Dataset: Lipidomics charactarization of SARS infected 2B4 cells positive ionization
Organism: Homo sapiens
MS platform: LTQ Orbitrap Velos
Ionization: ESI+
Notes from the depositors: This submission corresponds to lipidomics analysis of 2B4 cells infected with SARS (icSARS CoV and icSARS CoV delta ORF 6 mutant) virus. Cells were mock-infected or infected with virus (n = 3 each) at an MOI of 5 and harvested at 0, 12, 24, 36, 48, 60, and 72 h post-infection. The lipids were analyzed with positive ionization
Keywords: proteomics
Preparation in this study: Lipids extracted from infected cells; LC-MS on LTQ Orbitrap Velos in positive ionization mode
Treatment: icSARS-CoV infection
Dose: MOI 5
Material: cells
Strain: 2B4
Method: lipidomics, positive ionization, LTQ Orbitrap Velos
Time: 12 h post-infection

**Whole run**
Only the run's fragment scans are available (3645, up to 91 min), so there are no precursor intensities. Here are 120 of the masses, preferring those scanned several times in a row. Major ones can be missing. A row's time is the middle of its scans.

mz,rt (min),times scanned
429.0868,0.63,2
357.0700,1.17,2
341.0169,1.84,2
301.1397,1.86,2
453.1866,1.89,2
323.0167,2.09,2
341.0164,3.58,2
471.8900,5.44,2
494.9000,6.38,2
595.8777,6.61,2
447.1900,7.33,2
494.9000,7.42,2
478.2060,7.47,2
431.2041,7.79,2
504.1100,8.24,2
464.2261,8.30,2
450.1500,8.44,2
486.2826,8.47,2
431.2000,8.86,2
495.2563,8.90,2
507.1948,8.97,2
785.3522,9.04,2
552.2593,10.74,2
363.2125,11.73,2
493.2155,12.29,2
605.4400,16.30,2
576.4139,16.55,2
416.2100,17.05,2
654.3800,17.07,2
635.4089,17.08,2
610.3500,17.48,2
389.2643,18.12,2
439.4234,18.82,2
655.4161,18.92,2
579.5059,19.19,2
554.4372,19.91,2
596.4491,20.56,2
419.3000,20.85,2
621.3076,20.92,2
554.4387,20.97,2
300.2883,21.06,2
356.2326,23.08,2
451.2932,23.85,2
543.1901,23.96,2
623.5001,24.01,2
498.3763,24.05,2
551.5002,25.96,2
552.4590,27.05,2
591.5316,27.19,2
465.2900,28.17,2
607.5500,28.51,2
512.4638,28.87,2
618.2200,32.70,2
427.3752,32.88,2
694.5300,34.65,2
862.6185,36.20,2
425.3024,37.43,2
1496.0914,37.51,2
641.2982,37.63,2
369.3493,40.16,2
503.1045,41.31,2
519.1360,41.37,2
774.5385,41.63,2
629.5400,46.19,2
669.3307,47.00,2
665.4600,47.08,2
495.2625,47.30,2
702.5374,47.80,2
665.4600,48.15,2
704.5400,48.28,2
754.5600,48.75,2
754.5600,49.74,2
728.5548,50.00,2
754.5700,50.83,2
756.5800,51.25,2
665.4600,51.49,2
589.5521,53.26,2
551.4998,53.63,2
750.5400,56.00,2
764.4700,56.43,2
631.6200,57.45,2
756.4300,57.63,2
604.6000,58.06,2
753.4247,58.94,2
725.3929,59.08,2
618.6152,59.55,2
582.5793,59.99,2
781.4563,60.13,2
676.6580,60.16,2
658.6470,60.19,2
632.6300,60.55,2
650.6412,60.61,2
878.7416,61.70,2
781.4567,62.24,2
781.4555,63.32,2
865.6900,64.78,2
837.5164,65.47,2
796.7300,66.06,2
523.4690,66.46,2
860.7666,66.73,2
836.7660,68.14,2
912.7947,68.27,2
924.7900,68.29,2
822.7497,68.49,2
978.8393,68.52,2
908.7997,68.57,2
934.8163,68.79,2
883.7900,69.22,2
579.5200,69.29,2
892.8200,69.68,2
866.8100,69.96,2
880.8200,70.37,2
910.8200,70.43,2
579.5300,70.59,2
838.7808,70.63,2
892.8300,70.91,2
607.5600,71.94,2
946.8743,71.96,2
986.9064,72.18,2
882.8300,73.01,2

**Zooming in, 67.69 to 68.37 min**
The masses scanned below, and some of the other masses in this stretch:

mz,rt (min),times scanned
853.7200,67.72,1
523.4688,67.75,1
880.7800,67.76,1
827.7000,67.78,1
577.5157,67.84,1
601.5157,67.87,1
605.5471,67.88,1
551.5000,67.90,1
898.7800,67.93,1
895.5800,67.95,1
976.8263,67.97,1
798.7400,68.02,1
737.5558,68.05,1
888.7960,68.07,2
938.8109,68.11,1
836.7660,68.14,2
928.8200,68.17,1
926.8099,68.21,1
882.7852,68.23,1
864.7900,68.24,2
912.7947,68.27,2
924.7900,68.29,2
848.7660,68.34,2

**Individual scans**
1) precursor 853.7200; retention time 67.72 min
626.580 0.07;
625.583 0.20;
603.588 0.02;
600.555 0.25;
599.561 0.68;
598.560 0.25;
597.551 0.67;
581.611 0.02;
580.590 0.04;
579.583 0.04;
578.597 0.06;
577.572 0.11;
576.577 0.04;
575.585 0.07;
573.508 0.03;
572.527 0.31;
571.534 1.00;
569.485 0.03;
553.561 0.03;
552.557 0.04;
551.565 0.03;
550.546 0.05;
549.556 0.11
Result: The ion is C53H98NaO6+. This scan alone may not settle the call.

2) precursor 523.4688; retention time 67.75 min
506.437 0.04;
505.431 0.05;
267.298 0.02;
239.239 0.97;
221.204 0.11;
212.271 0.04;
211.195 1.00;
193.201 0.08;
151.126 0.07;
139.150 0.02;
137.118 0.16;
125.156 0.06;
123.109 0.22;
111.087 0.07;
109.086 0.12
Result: The ion is C33H63O4+. This scan alone may not settle the call.

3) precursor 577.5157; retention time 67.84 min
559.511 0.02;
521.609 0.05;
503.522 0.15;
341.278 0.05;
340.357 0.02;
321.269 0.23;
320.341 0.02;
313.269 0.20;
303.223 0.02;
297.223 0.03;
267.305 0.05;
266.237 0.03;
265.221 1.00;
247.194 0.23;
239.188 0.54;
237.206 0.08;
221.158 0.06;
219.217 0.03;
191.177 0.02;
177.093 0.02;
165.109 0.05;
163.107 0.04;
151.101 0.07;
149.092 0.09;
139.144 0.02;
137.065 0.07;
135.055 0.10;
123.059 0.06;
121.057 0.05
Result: Ion formula probably C37H69O4+. This scan alone may not settle the call.

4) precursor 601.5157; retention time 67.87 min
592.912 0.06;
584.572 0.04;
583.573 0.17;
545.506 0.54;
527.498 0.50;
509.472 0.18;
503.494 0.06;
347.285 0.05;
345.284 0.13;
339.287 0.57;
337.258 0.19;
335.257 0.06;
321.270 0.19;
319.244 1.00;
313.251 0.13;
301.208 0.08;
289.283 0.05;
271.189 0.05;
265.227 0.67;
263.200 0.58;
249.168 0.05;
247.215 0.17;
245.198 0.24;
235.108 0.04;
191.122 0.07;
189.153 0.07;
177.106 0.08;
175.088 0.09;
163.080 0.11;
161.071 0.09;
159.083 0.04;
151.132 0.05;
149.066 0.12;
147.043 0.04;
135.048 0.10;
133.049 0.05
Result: Ion formula probably C39H69O4+.

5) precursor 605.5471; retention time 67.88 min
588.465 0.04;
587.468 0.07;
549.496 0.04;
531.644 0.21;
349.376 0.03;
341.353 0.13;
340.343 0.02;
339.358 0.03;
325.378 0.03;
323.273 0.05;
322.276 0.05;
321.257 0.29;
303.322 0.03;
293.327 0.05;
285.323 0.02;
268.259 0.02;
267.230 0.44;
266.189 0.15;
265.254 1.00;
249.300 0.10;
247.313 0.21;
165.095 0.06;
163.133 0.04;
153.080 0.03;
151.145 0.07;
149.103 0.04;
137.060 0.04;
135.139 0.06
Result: Ion formula probably C39H73O4+.

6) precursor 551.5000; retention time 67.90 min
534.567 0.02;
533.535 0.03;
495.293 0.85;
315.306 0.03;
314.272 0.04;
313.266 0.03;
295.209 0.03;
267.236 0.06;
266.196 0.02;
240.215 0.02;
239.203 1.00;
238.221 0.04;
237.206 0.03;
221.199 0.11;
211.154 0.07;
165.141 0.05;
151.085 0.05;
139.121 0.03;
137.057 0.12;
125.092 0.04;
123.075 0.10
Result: The ion is C35H67O4+. This scan alone may not settle the call.

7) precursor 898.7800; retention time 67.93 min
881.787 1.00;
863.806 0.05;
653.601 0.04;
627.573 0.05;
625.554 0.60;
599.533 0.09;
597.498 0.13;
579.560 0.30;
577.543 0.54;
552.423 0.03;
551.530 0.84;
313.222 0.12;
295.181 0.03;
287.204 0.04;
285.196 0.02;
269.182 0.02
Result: The ion is C57H104NO6+. This scan alone may not settle the call.

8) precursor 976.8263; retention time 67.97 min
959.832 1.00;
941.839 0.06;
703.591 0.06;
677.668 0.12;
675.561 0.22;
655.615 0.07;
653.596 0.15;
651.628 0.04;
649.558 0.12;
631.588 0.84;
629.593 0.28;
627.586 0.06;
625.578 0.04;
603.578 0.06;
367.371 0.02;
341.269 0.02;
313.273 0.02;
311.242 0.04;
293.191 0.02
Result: The ion is C63H110NO6+. This scan alone may not settle the call.
Annotated peaks:
  655.615 C48H79+
  653.596 C48H77+
  649.558 C40H75NO5+•
  631.588 C41H77NO3+•

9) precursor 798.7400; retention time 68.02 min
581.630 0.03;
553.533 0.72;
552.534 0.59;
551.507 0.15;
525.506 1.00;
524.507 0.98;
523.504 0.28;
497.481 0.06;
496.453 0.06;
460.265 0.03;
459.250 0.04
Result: Ion formula probably C49H98NO6+. What was isolated is the M+2 isotope of that ion.

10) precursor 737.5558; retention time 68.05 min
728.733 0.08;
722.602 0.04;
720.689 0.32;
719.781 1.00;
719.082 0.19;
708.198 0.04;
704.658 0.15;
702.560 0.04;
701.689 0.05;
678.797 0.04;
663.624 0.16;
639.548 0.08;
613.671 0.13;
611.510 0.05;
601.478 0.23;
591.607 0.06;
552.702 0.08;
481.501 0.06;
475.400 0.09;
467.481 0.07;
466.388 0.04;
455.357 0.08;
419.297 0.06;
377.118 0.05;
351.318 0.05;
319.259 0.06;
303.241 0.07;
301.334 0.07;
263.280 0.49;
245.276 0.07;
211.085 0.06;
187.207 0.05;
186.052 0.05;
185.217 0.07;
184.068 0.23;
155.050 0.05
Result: Ion formula probably C42H78N2O6P+. This scan alone may not settle the call. Some main peaks are unassigned, so the spectrum may be mixed.

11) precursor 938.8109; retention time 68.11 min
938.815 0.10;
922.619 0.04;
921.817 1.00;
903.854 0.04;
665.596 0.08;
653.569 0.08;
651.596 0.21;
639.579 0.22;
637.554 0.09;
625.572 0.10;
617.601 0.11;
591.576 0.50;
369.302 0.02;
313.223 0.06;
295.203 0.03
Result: The ion is C60H108NO6+. This scan alone may not settle the call.

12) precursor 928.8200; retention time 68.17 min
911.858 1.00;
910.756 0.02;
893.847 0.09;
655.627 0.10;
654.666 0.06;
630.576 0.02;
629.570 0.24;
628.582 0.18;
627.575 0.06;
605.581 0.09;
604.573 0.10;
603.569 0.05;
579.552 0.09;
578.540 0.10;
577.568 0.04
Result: Ion formula probably C59H108NO6+. What was isolated is the M+2 isotope of that ion.

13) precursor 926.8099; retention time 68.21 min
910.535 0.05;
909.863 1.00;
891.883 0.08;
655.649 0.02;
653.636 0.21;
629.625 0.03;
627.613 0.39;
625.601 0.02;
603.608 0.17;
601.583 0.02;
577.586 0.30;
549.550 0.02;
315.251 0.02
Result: Ion formula probably C59H108NO6+. This scan alone may not settle the call. Some main peaks are unassigned, so the spectrum may be mixed.

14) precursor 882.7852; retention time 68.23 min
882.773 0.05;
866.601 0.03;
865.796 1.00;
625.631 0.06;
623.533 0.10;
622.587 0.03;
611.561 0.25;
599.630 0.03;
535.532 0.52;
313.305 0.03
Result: Ion formula probably C57H104NO5+. This scan alone may not settle the call.

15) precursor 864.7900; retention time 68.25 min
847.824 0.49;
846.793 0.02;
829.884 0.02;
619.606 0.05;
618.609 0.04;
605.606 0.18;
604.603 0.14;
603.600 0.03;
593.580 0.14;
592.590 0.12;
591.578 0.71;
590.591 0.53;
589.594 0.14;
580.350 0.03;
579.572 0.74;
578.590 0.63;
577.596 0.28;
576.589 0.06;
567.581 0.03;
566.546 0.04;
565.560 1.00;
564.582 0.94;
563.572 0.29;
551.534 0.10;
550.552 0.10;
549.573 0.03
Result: Ion formula probably C54H104NO6+. What was isolated is the M+2 isotope of that ion.

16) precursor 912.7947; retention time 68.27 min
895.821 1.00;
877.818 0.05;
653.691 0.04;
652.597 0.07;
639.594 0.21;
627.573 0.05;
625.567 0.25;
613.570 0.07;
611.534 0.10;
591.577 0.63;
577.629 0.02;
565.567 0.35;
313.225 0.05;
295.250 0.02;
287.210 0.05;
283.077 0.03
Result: Ion formula probably C58H106NO6+.

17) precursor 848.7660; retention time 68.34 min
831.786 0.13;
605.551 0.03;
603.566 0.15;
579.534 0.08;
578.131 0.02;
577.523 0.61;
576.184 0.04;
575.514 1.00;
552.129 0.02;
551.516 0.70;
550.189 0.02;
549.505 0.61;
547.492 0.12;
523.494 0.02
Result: Ion formula probably C53H102NO6+. This scan alone may not settle the call.

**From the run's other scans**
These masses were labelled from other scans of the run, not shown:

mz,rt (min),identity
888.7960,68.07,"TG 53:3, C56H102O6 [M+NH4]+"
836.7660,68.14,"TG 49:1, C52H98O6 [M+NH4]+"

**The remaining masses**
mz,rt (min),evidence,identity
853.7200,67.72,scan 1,probably C53H98NaO6+
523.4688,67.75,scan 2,probably C33H63O4+
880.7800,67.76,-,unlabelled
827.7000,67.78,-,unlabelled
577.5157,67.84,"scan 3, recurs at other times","tentatively C37H69O4+ (perhaps background, or a peak's tail)"
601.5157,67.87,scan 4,tentatively C39H69O4+
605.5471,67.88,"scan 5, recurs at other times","tentatively C39H73O4+ (perhaps background, or a peak's tail)"
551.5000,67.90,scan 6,probably C35H67O4+
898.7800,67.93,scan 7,probably C57H104NO6+
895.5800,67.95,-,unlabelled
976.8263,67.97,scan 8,probably C63H110NO6+
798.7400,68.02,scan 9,perhaps an isotope peak of C49H98NO6+
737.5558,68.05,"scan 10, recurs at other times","tentatively C42H78N2O6P+ (the spectrum may be mixed) (perhaps background, or a peak's tail)"
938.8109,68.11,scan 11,probably C60H108NO6+
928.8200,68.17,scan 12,perhaps an isotope peak of C59H108NO6+
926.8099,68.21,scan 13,tentatively C59H108NO6+ (the spectrum may be mixed)
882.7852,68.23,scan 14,tentatively C57H104NO5+
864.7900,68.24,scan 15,perhaps an isotope peak of C54H104NO6+
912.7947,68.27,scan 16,tentatively C58H106NO6+
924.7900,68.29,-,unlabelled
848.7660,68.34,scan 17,tentatively C53H102NO6+